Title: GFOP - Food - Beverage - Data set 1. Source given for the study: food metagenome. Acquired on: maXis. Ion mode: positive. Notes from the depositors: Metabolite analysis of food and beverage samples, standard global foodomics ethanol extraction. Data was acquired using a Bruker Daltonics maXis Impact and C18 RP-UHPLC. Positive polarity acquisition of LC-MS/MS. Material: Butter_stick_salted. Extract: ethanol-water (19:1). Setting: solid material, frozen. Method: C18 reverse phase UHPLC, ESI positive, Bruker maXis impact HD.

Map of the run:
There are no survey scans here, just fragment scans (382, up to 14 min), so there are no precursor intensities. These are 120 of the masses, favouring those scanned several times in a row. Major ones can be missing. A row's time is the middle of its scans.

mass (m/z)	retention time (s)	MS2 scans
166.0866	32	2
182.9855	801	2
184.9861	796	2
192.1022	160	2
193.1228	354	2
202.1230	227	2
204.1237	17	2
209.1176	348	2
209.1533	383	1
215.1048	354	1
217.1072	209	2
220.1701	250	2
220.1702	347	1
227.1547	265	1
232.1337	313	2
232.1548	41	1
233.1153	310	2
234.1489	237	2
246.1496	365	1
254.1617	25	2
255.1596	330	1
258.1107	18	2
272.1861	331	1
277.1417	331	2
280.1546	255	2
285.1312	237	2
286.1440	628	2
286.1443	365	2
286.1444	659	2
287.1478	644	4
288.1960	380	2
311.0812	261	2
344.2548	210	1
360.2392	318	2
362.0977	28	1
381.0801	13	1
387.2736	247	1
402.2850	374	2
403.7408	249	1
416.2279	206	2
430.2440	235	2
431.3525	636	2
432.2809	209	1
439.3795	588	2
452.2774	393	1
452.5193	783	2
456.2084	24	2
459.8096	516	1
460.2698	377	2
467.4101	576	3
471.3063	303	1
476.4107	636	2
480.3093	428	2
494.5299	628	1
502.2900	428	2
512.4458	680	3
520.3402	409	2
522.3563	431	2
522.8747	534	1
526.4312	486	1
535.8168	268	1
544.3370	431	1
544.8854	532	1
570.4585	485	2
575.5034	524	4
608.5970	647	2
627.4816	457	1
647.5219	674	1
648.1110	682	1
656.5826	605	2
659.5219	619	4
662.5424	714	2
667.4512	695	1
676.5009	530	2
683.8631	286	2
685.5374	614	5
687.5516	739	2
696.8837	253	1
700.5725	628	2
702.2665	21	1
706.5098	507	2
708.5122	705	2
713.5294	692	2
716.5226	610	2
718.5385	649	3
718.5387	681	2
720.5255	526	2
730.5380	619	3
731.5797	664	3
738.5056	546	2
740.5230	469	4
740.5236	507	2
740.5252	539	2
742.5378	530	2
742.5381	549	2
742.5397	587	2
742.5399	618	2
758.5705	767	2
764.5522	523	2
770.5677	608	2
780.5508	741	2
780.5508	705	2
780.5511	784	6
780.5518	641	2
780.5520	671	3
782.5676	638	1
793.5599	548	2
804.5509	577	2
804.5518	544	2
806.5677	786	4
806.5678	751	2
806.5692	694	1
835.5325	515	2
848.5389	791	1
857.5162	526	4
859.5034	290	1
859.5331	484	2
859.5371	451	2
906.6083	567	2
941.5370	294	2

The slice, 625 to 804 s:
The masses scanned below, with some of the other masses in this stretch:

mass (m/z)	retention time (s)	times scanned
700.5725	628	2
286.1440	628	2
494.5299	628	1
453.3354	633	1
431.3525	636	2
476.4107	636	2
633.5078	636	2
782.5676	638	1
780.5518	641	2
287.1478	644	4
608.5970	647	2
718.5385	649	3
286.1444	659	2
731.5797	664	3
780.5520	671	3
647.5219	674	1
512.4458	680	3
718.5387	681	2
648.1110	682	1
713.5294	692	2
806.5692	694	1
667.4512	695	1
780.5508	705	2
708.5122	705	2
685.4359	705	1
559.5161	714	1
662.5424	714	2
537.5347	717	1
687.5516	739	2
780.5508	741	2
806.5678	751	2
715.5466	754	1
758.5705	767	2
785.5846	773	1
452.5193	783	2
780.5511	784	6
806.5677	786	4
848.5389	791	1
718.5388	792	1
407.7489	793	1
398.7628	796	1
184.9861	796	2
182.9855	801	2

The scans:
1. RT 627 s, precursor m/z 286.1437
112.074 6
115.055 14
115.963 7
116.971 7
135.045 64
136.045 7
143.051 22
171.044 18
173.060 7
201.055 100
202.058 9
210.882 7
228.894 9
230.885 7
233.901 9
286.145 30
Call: Composition C17H20NO3+; not identified further. Class: Benzodioxoles. A better scan would help confirm this.
Assigned peaks: 286.145 C17H20NO3+ (precursor); 201.055 C12H9O3+ (loss of C5H11N); 173.060 C11H9O2+; 171.044 C11H7O2+

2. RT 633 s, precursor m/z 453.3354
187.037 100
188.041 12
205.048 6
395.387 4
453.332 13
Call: Ion formula probably C28H46NaO3+.
Assigned peaks: 453.332 C28H46NaO3+ (precursor); 187.037 C9H8NaO3+
Chance of each structure for C28H46O3 [M+Na]+: Cc1c(O)cc2c(c1C=O)OC(C)(CCCC(C)CCCC(C)CCCC(C)C)CC2 11%; Cc1cc(O)c(C=O)c2c1OC(C)(CCCC(C)CCCC(C)CCCC(C)C)CC2 10%; CC(=O)c1c(O)ccc2c1OC(C)(CCCC(C)CCCC(C)CCCC(C)C)CC2 6%; CC(=O)c1cc2c(cc1O)OC(C)(CCCC(C)CCCC(C)CCCC(C)C)CC2 4%; other 69%

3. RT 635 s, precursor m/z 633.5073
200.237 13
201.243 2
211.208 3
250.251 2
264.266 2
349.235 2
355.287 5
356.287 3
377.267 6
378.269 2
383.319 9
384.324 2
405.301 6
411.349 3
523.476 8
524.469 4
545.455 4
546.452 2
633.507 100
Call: Composition C37H70NaO6+; not identified further. A better scan would help confirm this.

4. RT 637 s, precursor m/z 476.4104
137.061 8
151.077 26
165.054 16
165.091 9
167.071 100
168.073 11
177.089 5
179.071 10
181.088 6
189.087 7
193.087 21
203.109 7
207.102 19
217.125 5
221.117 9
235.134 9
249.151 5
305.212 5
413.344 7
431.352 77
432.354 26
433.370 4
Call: Mass differences fit C2H7N to 431.352. Tentative formulas, best first: C30H54NO3+, score 0.68. If right, neutral C30H53NO3, [M+H]+. Assuming C30H54NO3+: fragment formulas: 433.370 C28H49O3+, 431.352 C28H47O3+, 413.344 C28H45O2+, 305.212 C19H29O3+, 235.134 C14H19O3+, 221.117 C13H17O3+, 207.102 C12H15O3+, 193.087 C11H13O3+, 179.071 C10H11O3+, 167.071 C9H11O3+, 165.091 C10H13O2+, 165.054 C9H9O3+.

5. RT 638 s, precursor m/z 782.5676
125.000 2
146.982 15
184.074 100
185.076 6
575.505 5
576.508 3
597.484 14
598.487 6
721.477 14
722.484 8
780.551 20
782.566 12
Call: Ion formula probably C44H81NO8P+. Class: Glycerophospholipids.
Assigned peaks: 782.566 C44H81NO8P+ (precursor); 597.484 C32H70O7P+; 575.505 C37H67O4+; 184.074 C5H15NO4P+

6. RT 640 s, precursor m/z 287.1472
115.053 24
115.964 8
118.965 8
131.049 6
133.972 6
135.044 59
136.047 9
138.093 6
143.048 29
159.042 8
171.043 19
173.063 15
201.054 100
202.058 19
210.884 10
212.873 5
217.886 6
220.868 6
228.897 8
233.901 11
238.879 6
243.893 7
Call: Ion formula probably C17H20NO3+. The selected precursor is its M+1 isotope peak.

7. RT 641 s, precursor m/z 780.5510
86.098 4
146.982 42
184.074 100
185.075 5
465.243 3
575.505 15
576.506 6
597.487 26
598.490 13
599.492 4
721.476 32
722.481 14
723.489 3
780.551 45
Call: Ion formula probably C42H80NNaO8P+. Class: Glycerophospholipids.
Assigned peaks: 780.551 C42H80NNaO8P+ (precursor); 721.476 C39H71NaO8P+ (loss of C3H9N); 146.982 C2H5NaO4P+

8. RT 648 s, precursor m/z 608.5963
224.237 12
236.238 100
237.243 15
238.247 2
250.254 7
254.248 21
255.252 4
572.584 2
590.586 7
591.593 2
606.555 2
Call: A weak lead: Cer 39:1;O2, C39H77NO3, [M+H]+.
Assigned peaks: 590.586 C39H76NO2+ (loss of H2O); 254.248 C16H32NO+; 250.254 C17H32N+; 236.238 C16H30N+; 224.237 C15H30N+

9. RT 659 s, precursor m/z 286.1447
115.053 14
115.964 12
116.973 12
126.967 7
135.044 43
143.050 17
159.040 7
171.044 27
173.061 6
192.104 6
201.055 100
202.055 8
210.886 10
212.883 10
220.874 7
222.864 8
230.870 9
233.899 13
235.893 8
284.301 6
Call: Composition C17H20NO3+; not identified further. Class: Benzodioxoles. A better scan would help confirm this.
Assigned peaks: 201.055 C12H9O3+ (loss of C5H11N); 173.061 C11H9O2+; 171.044 C11H7O2+; 143.050 C10H7O+; 135.044 C8H7O2+; 115.053 C9H7+

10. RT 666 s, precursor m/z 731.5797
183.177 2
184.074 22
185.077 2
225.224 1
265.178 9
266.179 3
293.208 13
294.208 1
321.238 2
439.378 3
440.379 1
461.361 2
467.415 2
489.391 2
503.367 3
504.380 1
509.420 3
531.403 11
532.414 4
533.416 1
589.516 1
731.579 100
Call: Ion formula probably C41H81NO7P+. The selected precursor is its M+1 isotope peak.

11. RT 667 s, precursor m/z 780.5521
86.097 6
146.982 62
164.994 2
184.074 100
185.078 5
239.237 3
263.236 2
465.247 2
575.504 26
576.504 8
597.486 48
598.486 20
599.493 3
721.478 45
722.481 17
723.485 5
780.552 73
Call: Ion formula probably C42H80NNaO8P+. Class: Glycerophospholipids.
Assigned peaks: 780.552 C42H80NNaO8P+ (precursor); 721.478 C39H71NaO8P+ (loss of C3H9N); 146.982 C2H5NaO4P+; 86.097 C5H12N+

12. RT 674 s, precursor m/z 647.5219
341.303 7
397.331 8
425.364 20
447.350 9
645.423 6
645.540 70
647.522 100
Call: Ion formula probably C38H72NaO6+.

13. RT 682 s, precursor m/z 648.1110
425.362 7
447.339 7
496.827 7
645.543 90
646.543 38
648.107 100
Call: Reads as inorganic or metal-containing ion.

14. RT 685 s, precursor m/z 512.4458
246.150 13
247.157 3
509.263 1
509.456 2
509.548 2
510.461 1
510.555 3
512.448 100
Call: Tentative formulas, best first: C34H58NO2+, score 0.28.

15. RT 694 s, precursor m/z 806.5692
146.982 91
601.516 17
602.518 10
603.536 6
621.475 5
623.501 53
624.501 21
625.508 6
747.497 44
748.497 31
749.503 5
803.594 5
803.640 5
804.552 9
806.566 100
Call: Ion formula probably C44H82NNaO8P+. Class: Glycerophospholipids.
Assigned peaks: 806.566 C44H82NNaO8P+ (precursor); 747.497 C41H73NaO8P+ (loss of C3H9N); 601.516 C37H70NaO4+; 146.982 C2H5NaO4P+

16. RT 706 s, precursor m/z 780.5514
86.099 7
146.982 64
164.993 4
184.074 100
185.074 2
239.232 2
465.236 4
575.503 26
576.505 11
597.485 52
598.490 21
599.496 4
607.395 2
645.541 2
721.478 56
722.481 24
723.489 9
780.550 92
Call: Ion formula probably C42H80NNaO8P+. Class: Glycerophospholipids.
Assigned peaks: 780.550 C42H80NNaO8P+ (precursor); 721.478 C39H71NaO8P+ (loss of C3H9N); 146.982 C2H5NaO4P+

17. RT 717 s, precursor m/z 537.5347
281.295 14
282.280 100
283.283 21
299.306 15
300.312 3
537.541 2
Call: [M+H]+ of C34H68N2O2; a weak lead is N-[2-(hexadecanoylamino)ethyl]hexadecanamide, CCCCCCCCCCCCCCCC(=O)NCCNC(=O)CCCCCCCCCCCCCCC or something close to it. Class: Fatty Acyls.
Assigned peaks: 537.541 C34H69N2O2+ (precursor); 299.306 C18H39N2O+; 282.280 C18H36NO+; 281.295 C18H37N2+

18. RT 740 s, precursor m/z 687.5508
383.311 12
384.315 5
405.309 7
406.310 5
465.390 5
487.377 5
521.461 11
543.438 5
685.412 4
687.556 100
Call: Ion formula probably C41H76NaO6+. A better scan would help confirm this.

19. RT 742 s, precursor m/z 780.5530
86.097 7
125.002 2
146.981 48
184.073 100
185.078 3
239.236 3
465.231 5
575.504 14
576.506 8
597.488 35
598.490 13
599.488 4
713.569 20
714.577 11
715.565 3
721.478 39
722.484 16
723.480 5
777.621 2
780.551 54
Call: Ion formula probably C42H80NNaO8P+. Class: Glycerophospholipids.
Assigned peaks: 780.551 C42H80NNaO8P+ (precursor); 721.478 C39H71NaO8P+ (loss of C3H9N); 146.981 C2H5NaO4P+; 86.097 C5H12N+

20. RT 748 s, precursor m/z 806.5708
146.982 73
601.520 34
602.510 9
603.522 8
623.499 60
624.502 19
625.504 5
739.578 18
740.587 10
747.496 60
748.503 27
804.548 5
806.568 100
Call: Ion formula probably C44H82NNaO8P+. Class: Glycerophospholipids.
Assigned peaks: 806.568 C44H82NNaO8P+ (precursor); 747.496 C41H73NaO8P+ (loss of C3H9N); 146.982 C2H5NaO4P+

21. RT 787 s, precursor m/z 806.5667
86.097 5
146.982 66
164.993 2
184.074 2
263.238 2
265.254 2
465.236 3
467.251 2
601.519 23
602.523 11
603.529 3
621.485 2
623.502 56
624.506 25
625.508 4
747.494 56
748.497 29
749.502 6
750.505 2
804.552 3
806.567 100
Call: Ion formula probably C44H82NNaO8P+. Class: Glycerophospholipids.
Assigned peaks: 806.567 C44H82NNaO8P+ (precursor); 747.494 C41H73NaO8P+ (loss of C3H9N); 146.982 C2H5NaO4P+; 86.097 C5H12N+

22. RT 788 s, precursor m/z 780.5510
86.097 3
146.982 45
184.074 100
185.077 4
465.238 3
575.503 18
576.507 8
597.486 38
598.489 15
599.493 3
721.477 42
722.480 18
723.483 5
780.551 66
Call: Ion formula probably C42H80NNaO8P+. Class: Glycerophospholipids.
Assigned peaks: 780.551 C42H80NNaO8P+ (precursor); 721.477 C39H71NaO8P+ (loss of C3H9N); 146.982 C2H5NaO4P+

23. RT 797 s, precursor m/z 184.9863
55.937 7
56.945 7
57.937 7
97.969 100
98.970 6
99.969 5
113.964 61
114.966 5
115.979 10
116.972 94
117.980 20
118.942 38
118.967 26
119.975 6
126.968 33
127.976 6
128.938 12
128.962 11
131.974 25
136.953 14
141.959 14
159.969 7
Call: Reads as inorganic or metal-containing ion.

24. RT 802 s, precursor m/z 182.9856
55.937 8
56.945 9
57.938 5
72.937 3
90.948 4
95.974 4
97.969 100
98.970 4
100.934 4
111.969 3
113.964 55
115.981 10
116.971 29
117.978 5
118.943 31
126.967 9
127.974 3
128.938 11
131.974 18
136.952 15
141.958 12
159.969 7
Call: Reads as inorganic or metal-containing ion.

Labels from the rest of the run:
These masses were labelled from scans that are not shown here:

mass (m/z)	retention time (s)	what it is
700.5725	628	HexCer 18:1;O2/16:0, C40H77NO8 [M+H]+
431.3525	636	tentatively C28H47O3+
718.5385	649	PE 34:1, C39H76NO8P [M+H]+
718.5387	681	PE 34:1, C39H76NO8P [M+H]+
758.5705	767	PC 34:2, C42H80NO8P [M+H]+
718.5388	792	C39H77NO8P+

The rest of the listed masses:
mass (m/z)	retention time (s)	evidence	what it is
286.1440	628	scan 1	probably C17H20NO3+
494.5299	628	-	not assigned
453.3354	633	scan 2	tentatively C28H46NaO3+
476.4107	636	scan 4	not assigned
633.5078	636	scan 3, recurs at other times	probably C37H70NaO6+ (perhaps background, or a peak's tail)
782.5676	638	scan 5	tentatively C44H81NO8P+
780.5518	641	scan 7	tentatively C42H80NNaO8P+
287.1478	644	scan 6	perhaps an isotope peak of C17H20NO3+
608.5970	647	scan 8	tentatively Cer 39:1;O2, C39H77NO3 [M+H]+
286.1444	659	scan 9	probably C17H20NO3+
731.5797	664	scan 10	perhaps an isotope peak of C41H81NO7P+
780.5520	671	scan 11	tentatively C42H80NNaO8P+
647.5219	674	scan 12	tentatively C38H72NaO6+
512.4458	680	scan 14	not assigned
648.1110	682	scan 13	probably an inorganic or metal-containing ion
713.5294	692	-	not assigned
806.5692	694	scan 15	tentatively C44H82NNaO8P+
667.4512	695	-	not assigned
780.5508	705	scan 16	tentatively C42H80NNaO8P+
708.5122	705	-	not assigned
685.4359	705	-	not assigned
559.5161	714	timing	probably [M+Na]+ of the molecule that gives 537.5347 (tentatively N-[2-(hexadecanoylamino)ethyl]hexadecanamide or an isomer), usually a lab contaminant
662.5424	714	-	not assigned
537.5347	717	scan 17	tentatively N-[2-(hexadecanoylamino)ethyl]hexadecanamide or an isomer, C34H68N2O2 [M+H]+, usually a lab contaminant
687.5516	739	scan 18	tentatively C41H76NaO6+
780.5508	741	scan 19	tentatively C42H80NNaO8P+
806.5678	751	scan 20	tentatively C44H82NNaO8P+
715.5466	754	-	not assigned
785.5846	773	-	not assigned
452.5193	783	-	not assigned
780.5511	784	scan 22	tentatively C42H80NNaO8P+
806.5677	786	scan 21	tentatively C44H82NNaO8P+
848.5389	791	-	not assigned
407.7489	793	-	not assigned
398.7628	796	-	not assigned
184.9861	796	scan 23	probably an inorganic or metal-containing ion
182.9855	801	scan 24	probably an inorganic or metal-containing ion

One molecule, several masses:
- At 717 s, 2 masses probably come from one molecule, tentatively N-[2-(hexadecanoylamino)ethyl]hexadecanamide or an isomer (C34H68N2O2), usually a lab contaminant: 537.5347 [M+H]+ and 559.5161 [M+Na]+.